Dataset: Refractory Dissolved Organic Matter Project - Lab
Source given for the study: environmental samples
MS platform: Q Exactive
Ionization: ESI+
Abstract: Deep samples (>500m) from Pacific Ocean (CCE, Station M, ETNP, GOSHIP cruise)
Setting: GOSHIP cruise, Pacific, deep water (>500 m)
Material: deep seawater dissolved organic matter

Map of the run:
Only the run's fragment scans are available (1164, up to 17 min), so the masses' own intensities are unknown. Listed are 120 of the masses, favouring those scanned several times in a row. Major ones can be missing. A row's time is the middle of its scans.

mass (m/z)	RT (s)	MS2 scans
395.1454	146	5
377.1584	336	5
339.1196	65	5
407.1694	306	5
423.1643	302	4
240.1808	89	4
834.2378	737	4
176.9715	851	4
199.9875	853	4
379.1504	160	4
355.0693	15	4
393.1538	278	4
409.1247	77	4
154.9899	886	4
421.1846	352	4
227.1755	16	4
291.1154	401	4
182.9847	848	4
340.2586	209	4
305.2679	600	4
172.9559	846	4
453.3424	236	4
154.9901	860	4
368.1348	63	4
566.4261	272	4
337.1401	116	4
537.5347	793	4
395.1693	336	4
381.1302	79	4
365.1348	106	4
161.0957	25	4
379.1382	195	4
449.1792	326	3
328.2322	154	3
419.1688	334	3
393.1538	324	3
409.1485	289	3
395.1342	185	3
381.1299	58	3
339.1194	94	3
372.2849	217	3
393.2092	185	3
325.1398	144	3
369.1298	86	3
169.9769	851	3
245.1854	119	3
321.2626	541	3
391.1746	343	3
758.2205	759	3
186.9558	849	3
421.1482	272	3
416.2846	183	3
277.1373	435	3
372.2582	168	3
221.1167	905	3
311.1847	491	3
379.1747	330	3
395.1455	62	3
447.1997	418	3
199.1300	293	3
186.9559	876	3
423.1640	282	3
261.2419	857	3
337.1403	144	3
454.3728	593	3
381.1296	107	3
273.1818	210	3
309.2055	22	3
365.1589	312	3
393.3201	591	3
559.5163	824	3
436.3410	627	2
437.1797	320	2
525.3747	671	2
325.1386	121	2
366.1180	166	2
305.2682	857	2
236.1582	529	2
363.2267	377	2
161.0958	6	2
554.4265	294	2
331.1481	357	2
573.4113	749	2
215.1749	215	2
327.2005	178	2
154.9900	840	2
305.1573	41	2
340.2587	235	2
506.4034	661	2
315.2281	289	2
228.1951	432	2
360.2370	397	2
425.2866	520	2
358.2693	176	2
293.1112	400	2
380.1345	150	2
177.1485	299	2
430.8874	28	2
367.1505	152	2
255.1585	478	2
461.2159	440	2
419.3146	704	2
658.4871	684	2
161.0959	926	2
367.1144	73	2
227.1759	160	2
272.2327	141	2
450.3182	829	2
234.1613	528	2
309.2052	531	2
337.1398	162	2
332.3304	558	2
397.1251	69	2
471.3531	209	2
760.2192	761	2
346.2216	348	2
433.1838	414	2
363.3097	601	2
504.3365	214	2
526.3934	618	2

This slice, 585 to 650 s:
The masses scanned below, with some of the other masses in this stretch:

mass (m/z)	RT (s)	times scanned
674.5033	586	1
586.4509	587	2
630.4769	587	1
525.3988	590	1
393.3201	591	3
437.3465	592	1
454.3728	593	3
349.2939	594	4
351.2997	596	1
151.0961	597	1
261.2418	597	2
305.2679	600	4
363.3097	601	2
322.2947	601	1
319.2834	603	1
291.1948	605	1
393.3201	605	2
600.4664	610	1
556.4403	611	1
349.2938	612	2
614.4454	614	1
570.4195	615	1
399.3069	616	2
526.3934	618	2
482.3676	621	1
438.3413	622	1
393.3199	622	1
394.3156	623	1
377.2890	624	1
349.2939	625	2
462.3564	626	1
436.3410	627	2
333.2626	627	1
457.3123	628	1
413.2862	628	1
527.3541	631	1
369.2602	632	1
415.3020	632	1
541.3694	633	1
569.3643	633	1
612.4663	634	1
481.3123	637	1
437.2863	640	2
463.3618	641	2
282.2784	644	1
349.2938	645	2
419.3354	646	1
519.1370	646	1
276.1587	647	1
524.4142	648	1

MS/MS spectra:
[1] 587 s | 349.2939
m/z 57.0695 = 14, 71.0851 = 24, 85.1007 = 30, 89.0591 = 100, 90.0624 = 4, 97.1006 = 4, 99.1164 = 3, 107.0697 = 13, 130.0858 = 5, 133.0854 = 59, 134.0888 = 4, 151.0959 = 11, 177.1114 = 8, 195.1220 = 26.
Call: Ion C19H41O5+, likely [M+H]+ of C19H40O5; structure open. (p = 0.97). Likely class: Organooxygen compounds.
Assigned peaks:
  195.1220: C8H19O5+
  151.0959: C6H15O4+
  107.0697: C4H11O3+
  97.1006: C7H13+
  85.1007: C6H13+
  71.0851: C5H11+
  57.0695: C4H9+

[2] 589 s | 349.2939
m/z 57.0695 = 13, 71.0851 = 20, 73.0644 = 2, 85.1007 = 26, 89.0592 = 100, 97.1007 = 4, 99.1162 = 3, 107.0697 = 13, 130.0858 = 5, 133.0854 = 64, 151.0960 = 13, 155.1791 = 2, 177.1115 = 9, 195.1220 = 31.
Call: Ion C19H41O5+, likely [M+H]+ of C19H40O5; structure open. (p = 0.98). Likely class: Organooxygen compounds.
Assigned peaks:
  195.1220: C8H19O5+
  151.0960: C6H15O4+
  107.0697: C4H11O3+
  85.1007: C6H13+
  71.0851: C5H11+
  57.0695: C4H9+

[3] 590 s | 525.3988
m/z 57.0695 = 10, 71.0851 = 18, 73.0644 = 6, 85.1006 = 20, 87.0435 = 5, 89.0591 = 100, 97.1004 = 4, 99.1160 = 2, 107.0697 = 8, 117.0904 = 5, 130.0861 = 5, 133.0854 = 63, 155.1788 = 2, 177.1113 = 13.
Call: Tentatively CCCCCCCCCCCOCCOCCOCCOCCOCCOCCOCCOCCO or a related isomer (C27H56O9, [M+H]+). (p = 0.54). Likely class: Organooxygen compounds.
Assigned peaks:
  177.1113: C8H17O4+
  133.0854: C6H13O3+
  117.0904: C6H13O2+
  107.0697: C4H11O3+
  89.0591: C4H9O2+
  87.0435: C4H7O2+
  85.1006: C6H13+
  73.0644: C4H9O+
  71.0851: C5H11+
  57.0695: C4H9+

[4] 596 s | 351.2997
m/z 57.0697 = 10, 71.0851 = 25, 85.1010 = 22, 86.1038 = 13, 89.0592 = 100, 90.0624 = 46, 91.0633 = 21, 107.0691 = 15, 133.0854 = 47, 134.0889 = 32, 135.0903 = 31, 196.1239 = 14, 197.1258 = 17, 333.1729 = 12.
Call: Fragments with one fitting formula: 133.0854 C6H13O3+, 89.0592 C4H9O2+, 85.1010 C6H13+, 71.0851 C5H11+, 57.0697 C4H9+. Possible markers: 133.0854 (polyethylene glycol unit), 89.0592 (polyethylene glycol unit). Formula: undetermined. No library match.

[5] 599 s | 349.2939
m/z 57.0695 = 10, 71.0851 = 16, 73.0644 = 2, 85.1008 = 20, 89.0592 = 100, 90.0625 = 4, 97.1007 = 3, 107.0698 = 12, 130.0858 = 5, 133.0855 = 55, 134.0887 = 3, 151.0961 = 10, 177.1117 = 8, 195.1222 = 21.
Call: Ion C19H41O5+, likely [M+H]+ of C19H40O5; structure open. (p = 0.98). Likely class: Organooxygen compounds.
Assigned peaks:
  195.1222: C8H19O5+
  151.0961: C6H15O4+
  107.0698: C4H11O3+
  85.1008: C6H13+
  71.0851: C5H11+
  57.0695: C4H9+

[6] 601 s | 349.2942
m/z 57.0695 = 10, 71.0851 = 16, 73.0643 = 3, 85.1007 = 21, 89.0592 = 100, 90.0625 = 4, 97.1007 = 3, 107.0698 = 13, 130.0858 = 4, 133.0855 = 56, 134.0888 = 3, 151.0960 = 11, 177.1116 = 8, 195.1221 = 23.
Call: Ion C19H41O5+, likely [M+H]+ of C19H40O5; structure open. (p = 0.98). Likely class: Organooxygen compounds.
Assigned peaks:
  195.1221: C8H19O5+
  151.0960: C6H15O4+
  107.0698: C4H11O3+
  85.1007: C6H13+
  71.0851: C5H11+
  57.0695: C4H9+

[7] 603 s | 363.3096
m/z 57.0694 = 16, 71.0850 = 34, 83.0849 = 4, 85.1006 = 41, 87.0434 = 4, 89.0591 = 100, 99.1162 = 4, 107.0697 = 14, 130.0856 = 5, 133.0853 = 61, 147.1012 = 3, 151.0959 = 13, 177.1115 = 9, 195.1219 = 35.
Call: C20H42O5, seen as [M+H]+. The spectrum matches 3,6,9,12-Tetraoxatetracosan-1-ol, CCCCCCCCCCCCOCCOCCOCCOCCO (MSI level 2). The spectrum does not place double bonds or branches.
Assigned peaks:
  195.1219: C8H19O5+
  151.0959: C6H15O4+
  107.0697: C4H11O3+
  99.1162: C7H15+
  87.0434: C4H7O2+
  85.1006: C6H13+
  83.0849: C6H11+
  71.0850: C5H11+
  57.0694: C4H9+

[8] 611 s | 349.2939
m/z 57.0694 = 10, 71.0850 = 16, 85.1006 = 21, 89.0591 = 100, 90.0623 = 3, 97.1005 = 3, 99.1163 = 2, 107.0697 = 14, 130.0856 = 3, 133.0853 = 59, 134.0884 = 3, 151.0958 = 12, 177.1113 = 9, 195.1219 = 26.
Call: Ion C19H41O5+, likely [M+H]+ of C19H40O5; structure open. (p = 0.98). Likely class: Organooxygen compounds.
Assigned peaks:
  195.1219: C8H19O5+
  151.0958: C6H15O4+
  107.0697: C4H11O3+
  85.1006: C6H13+
  71.0850: C5H11+
  57.0694: C4H9+

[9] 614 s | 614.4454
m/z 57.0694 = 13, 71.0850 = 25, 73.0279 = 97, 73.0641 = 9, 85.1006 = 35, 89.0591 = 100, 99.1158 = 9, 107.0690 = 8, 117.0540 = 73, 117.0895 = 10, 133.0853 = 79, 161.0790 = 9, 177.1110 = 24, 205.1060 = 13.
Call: Ion formula probably C30H64NO11+. The call may need more than this one scan. (p = 0.74).
Assigned peaks:
  205.1060: C9H17O5+
  177.1110: C8H17O4+
  133.0853: C6H13O3+
  117.0895: C6H13O2+
  117.0540: C5H9O3+
  107.0690: C4H11O3+
  99.1158: C7H15+
  89.0591: C4H9O2+
  85.1006: C6H13+
  73.0641: C4H9O+
  73.0279: C3H5O2+
  71.0850: C5H11+
  57.0694: C4H9+

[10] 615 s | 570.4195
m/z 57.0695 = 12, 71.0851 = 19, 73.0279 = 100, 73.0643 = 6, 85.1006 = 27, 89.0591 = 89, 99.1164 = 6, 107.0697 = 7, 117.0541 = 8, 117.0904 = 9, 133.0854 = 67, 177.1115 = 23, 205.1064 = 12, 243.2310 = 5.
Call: Ion C28H60NO10+, likely [M+NH4]+ of C28H56O10; structure open. (p = 0.88).
Assigned peaks:
  243.2310: C15H31O2+
  205.1064: C9H17O5+
  177.1115: C8H17O4+
  133.0854: C6H13O3+
  117.0904: C6H13O2+
  117.0541: C5H9O3+
  107.0697: C4H11O3+
  99.1164: C7H15+
  89.0591: C4H9O2+
  85.1006: C6H13+
  73.0643: C4H9O+
  73.0279: C3H5O2+
  71.0851: C5H11+
  57.0695: C4H9+
Chance of each structure for C28H56O10 [M+NH4]+:
  CCCCCCCCCCCC(=O)OCCOCCOCCOCCOCCOCCOCCOCCO, p=0.25
  not listed, p=0.75

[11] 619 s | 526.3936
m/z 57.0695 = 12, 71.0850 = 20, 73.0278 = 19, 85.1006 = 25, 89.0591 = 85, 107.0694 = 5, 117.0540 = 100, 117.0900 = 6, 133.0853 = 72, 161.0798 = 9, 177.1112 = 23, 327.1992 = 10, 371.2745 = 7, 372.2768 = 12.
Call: Ion C26H56NO9+, likely [M+NH4]+ of C26H52O9; structure open. (p = 0.95).
Assigned peaks:
  327.1992: C14H31O8+
  177.1112: C8H17O4+
  161.0798: C7H13O4+
  133.0853: C6H13O3+
  117.0900: C6H13O2+
  117.0540: C5H9O3+
  107.0694: C4H11O3+
  89.0591: C4H9O2+
  85.1006: C6H13+
  73.0278: C3H5O2+
  71.0850: C5H11+
  57.0695: C4H9+
Chance of each structure for C26H52O9 [M+NH4]+:
  CCCCCCCCCCCOCCOCCOCCOCCOCCOCCOCC(=O)OC (in silico), p=0.22
  not listed, p=0.78

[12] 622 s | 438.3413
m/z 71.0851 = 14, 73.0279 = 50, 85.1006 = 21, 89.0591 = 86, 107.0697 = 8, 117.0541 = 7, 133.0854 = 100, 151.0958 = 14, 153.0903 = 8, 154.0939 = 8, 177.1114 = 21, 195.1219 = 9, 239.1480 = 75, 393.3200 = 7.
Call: Ion C22H48NO7+, likely [M+NH4]+ of C22H44O7; structure open. (p = 0.83).
Assigned peaks:
  393.3200: C21H45O6+ loss of CH3NO
  239.1480: C10H23O6+
  195.1219: C8H19O5+
  177.1114: C8H17O4+
  153.0903: C9H13O2+
  151.0958: C6H15O4+
  133.0854: C6H13O3+
  117.0541: C5H9O3+
  107.0697: C4H11O3+
  89.0591: C4H9O2+
  85.1006: C6H13+
  73.0279: C3H5O2+
  71.0851: C5H11+

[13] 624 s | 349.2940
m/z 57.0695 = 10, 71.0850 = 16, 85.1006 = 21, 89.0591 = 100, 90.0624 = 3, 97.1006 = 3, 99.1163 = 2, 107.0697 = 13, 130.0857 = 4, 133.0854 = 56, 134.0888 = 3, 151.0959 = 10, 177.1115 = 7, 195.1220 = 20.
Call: Ion C19H41O5+, likely [M+H]+ of C19H40O5; structure open. (p = 0.98). Likely class: Organooxygen compounds.
Assigned peaks:
  195.1220: C8H19O5+
  151.0959: C6H15O4+
  107.0697: C4H11O3+
  85.1006: C6H13+
  71.0850: C5H11+
  57.0695: C4H9+

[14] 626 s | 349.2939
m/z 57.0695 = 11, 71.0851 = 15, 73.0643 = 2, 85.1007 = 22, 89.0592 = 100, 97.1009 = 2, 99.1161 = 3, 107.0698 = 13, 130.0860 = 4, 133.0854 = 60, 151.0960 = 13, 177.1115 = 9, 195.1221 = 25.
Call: Composition C19H41O5+; not identified further. (p = 1.00). Likely class: Organooxygen compounds.
Assigned peaks:
  195.1221: C8H19O5+
  151.0960: C6H15O4+
  107.0698: C4H11O3+
  85.1007: C6H13+
  71.0851: C5H11+
  57.0695: C4H9+

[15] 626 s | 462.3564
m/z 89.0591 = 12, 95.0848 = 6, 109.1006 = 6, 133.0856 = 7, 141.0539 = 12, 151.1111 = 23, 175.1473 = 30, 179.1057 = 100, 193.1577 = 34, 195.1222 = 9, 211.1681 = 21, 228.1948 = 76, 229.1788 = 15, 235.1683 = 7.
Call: Composition C28H48NO4+; not identified further. (p = 0.91).
Assigned peaks:
  235.1683: C15H23O2+
  229.1788: C13H25O3+
  228.1948: C13H26NO2+
  211.1681: C13H23O2+
  193.1577: C13H21O+
  179.1057: C11H15O2+
  175.1473: C13H19+
  151.1111: C10H15O+
  141.0539: C7H9O3+
  109.1006: C8H13+
  95.0848: C7H11+

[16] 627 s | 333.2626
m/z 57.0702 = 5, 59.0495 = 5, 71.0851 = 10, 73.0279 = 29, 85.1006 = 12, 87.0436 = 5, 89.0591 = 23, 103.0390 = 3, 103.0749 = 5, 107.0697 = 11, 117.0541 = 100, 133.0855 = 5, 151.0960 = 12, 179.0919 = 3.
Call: Ion C18H37O5+, likely [M+H]+ of C18H36O5; structure open. (p = 0.88).
Assigned peaks:
  151.0960: C6H15O4+
  117.0541: C5H9O3+
  107.0697: C4H11O3+
  103.0749: C5H11O2+
  87.0436: C4H7O2+
  85.1006: C6H13+
  73.0279: C3H5O2+
  71.0851: C5H11+
  59.0495: C3H7O+
  57.0702: C4H9+

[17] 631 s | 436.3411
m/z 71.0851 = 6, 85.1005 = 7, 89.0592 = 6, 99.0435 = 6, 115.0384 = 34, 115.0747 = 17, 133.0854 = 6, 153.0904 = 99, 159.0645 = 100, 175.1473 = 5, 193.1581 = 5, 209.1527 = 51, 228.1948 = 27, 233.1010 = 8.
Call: Ion formula probably C26H46NO4+. (p = 0.65).
Assigned peaks:
  228.1948: C13H26NO2+
  209.1527: C13H21O2+
  193.1581: C13H21O+
  175.1473: C13H19+
  159.0645: C7H11O4+
  153.0904: C9H13O2+
  115.0747: C6H11O2+
  115.0384: C5H7O3+
  99.0435: C5H7O2+
  85.1005: C6H13+
  71.0851: C5H11+

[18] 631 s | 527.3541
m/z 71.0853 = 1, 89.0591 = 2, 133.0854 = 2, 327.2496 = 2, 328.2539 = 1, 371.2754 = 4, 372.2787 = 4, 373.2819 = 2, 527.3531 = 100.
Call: Fragments with one fitting formula: 133.0854 C6H13O3+, 89.0591 C4H9O2+, 71.0853 C5H11+. Possible markers: 133.0854 (polyethylene glycol unit), 89.0591 (polyethylene glycol unit). Formula: undetermined. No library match.

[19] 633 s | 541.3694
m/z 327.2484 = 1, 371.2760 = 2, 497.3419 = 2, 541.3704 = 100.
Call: Ion formula probably C28H54NaO8+. (p = 0.52).
Assigned peaks:
  541.3704: precursor
  497.3419: C26H50NaO7+ loss of C2H4O
  371.2760: C19H40NaO5+
  327.2484: C17H36NaO4+

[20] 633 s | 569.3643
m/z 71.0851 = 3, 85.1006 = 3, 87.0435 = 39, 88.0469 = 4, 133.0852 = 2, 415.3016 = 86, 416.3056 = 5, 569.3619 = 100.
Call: Tentative formulas, best first: C29H54NaO9+, score 0.53; C35H53O4S+, score 0.09. If right, neutral C29H54O9, [M+Na]+. If C29H54NaO9+: assigned ions: 415.3016 C21H44NaO6+, 87.0435 C4H7O2+, 71.0851 C5H11+. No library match.

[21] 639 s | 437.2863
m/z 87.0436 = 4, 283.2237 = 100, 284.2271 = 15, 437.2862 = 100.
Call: Ion formula probably C23H42NaO6+. (p = 0.61).
Assigned peaks:
  437.2862: precursor
  283.2237: C15H32NaO3+
  87.0436: C4H7O2+

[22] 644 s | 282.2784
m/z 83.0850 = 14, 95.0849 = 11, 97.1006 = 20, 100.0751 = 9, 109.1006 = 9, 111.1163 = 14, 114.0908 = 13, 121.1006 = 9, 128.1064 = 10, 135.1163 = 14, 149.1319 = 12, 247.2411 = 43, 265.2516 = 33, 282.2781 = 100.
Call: A weak lead: FA 18:1 amide, C18H35NO, [M+H]+. (p = 0.53).
Assigned peaks:
  282.2781: precursor
  265.2516: C18H33O+ loss of NH3
  247.2411: C18H31+ loss of H2O + NH3
  149.1319: C11H17+
  135.1163: C10H15+
  128.1064: C7H14NO+
  121.1006: C9H13+
  114.0908: C6H12NO+
  111.1163: C8H15+
  109.1006: C8H13+
  100.0751: C5H10NO+
  97.1006: C7H13+
  95.0849: C7H11+
  83.0850: C6H11+

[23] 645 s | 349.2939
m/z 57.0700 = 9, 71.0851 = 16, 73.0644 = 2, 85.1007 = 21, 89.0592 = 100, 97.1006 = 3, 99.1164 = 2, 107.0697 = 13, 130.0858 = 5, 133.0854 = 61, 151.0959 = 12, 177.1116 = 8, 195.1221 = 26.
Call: Ion C19H41O5+, likely [M+H]+ of C19H40O5; structure open. (p = 0.99). Likely class: Organooxygen compounds.
Assigned peaks:
  195.1221: C8H19O5+
  151.0959: C6H15O4+
  107.0697: C4H11O3+
  85.1007: C6H13+
  71.0851: C5H11+
  57.0700: C4H9+
Chance of each structure for C19H40O5 [M+H]+:
  2-[2-[2-(2-undecoxyethoxy)ethoxy]ethoxy]ethanol, CCCCCCCCCCCOCCOCCOCCOCCO, p=0.43
  2-[2-[2-[2-(3-methyldecoxy)ethoxy]ethoxy]ethoxy]ethanol, CCCCCCCC(C)CCOCCOCCOCCOCCO, p=0.06
  2-[2-[2-[2-(2-methyldecoxy)ethoxy]ethoxy]ethoxy]ethanol, CCCCCCCCC(C)COCCOCCOCCOCCO, p=0.05
  2-[2-[2-[2-(9-methyldecoxy)ethoxy]ethoxy]ethoxy]ethanol, CC(C)CCCCCCCCOCCOCCOCCOCCO, p=0.04
  2-[2-[2-[2-(4-methyldecoxy)ethoxy]ethoxy]ethoxy]ethanol, CCCCCCC(C)CCCOCCOCCOCCOCCO, p=0.03
  not listed, p=0.39

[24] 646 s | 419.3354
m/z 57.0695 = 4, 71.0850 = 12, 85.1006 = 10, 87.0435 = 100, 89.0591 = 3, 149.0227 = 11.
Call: Ion C23H47O6+, likely [M+H]+ of C23H46O6; structure open. (p = 0.87).
Assigned peaks:
  87.0435: C4H7O2+
  85.1006: C6H13+
  71.0850: C5H11+
Chance of each structure for C23H46O6 [M+H]+:
  2-[2-[2-(2-tridecoxyethoxy)ethoxy]ethoxy]ethyl acetate, CCCCCCCCCCCCCOCCOCCOCCOCCOC(C)=O, p=0.26
  CCCCOCCOCCOCCOCCCC(=O)OCCC(C)CC(C)(C)C, p=0.03
  not listed, p=0.71

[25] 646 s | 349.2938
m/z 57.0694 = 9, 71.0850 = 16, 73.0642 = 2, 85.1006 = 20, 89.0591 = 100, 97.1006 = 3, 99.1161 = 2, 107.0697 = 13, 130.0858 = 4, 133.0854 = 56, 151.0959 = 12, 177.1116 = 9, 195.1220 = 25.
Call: Ion C19H41O5+, likely [M+H]+ of C19H40O5; structure open. (p = 0.99).
Assigned peaks:
  195.1220: C8H19O5+
  151.0959: C6H15O4+
  107.0697: C4H11O3+
  85.1006: C6H13+
  71.0850: C5H11+
  57.0694: C4H9+
Chance of each structure for C19H40O5 [M+H]+:
  2-[2-[2-(2-undecoxyethoxy)ethoxy]ethoxy]ethanol, CCCCCCCCCCCOCCOCCOCCOCCO, p=0.43
  2-[2-[2-[2-(3-methyldecoxy)ethoxy]ethoxy]ethoxy]ethanol, CCCCCCCC(C)CCOCCOCCOCCOCCO, p=0.06
  2-[2-[2-[2-(2-methyldecoxy)ethoxy]ethoxy]ethoxy]ethanol, CCCCCCCCC(C)COCCOCCOCCOCCO, p=0.05
  2-[2-[2-[2-(9-methyldecoxy)ethoxy]ethoxy]ethoxy]ethanol, CC(C)CCCCCCCCOCCOCCOCCOCCO, p=0.04
  2-[2-[2-[2-(4-methyldecoxy)ethoxy]ethoxy]ethoxy]ethanol, CCCCCCC(C)CCCOCCOCCOCCOCCO, p=0.03
  not listed, p=0.39

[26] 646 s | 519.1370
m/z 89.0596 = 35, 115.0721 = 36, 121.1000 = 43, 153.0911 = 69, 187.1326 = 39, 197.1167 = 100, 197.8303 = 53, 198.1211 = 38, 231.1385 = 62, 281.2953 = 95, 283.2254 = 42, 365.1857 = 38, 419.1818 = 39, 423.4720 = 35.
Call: Likely siloxane background ion. A better scan would help confirm this. (p = 0.93)

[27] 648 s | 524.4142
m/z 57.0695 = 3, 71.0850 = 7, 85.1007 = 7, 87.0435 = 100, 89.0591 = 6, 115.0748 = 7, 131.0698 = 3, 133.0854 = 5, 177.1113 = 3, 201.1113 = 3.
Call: Ion formula probably C27H58NO8+. This ion alone may not settle the call. (p = 0.62).
Assigned peaks:
  115.0748: C6H11O2+
  87.0435: C4H7O2+
  85.1007: C6H13+
  71.0850: C5H11+

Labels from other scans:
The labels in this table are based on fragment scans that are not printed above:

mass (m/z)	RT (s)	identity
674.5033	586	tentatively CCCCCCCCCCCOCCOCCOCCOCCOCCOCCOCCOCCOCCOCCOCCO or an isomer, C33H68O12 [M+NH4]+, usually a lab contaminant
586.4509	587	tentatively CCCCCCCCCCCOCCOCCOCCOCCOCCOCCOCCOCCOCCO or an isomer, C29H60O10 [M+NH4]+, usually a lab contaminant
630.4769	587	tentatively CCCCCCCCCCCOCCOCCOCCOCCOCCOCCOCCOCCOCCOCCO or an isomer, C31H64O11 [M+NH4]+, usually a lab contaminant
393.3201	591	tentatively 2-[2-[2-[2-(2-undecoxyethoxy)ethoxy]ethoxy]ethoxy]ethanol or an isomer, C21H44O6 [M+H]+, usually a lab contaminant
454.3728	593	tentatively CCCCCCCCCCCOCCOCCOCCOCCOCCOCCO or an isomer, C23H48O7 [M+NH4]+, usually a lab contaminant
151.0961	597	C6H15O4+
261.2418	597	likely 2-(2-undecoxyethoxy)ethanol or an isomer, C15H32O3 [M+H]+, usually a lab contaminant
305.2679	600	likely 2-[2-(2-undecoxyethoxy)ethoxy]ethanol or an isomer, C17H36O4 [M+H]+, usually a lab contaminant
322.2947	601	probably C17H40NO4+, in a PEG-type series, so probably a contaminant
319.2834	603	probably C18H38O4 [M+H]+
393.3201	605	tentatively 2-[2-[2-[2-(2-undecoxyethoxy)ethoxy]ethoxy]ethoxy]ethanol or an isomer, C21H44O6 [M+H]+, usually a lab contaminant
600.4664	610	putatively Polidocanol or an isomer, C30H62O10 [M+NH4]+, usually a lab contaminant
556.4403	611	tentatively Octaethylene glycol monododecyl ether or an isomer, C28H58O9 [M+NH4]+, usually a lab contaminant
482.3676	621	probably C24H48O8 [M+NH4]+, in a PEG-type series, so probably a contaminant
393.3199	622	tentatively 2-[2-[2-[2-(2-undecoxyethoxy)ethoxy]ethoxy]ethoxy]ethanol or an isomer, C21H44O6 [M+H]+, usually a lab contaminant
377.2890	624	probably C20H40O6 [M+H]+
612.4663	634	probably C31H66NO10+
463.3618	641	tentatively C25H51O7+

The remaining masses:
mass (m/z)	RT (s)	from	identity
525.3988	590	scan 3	tentatively CCCCCCCCCCCOCCOCCOCCOCCOCCOCCOCCOCCO or an isomer, C27H56O9 [M+H]+, usually a lab contaminant
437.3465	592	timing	probably [M+H]+ of the molecule that gives 454.3728 (tentatively CCCCCCCCCCCOCCOCCOCCOCCOCCOCCO or an isomer), usually a lab contaminant
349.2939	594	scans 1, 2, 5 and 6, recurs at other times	probably C19H40O5 [M+H]+ (perhaps background, or a peak's tail)
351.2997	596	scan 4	unknown
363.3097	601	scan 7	putatively 3,6,9,12-Tetraoxatetracosan-1-ol or an isomer, C20H42O5 [M+H]+, usually a lab contaminant
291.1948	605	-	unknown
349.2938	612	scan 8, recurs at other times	probably C19H40O5 [M+H]+ (perhaps background, or a peak's tail)
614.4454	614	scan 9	tentatively C30H64NO11+, in a PEG-type series, so probably a contaminant
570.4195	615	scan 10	probably C28H56O10 [M+NH4]+, in a PEG-type series, so probably a contaminant
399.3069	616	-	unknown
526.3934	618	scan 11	probably C26H52O9 [M+NH4]+, in a PEG-type series, so probably a contaminant
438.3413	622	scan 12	probably C22H44O7 [M+NH4]+, in a PEG-type series, so probably a contaminant
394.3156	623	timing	probably [M+NH4]+ of the molecule that gives 377.2890 (C20H40O6)
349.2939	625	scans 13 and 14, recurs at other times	probably C19H40O5 [M+H]+ (perhaps background, or a peak's tail)
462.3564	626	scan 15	C28H48NO4+
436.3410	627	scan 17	tentatively C26H46NO4+
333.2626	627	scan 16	probably C18H36O5 [M+H]+
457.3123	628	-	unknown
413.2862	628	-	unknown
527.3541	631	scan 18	unknown
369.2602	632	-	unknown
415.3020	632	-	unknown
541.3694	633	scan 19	tentatively C28H54NaO8+
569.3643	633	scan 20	unknown
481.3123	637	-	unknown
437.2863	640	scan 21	tentatively C23H42NaO6+
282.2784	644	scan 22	tentatively FA 18:1 amide, C18H35NO [M+H]+, usually a lab contaminant
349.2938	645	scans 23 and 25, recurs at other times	probably C19H40O5 [M+H]+ (perhaps background, or a peak's tail)
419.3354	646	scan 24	probably C23H46O6 [M+H]+
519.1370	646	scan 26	probably a siloxane background ion
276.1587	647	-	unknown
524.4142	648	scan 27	tentatively C27H58NO8+

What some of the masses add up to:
- At 593 s, 2 masses probably come from one molecule, tentatively CCCCCCCCCCCOCCOCCOCCOCCOCCOCCO or an isomer (C23H48O7), usually a lab contaminant: 454.3728 [M+NH4]+ and 437.3465 [M+H]+.
- At 624 s, 2 masses probably come from one molecule, C20H40O6: 377.2890 [M+H]+ and 394.3156 [M+NH4]+.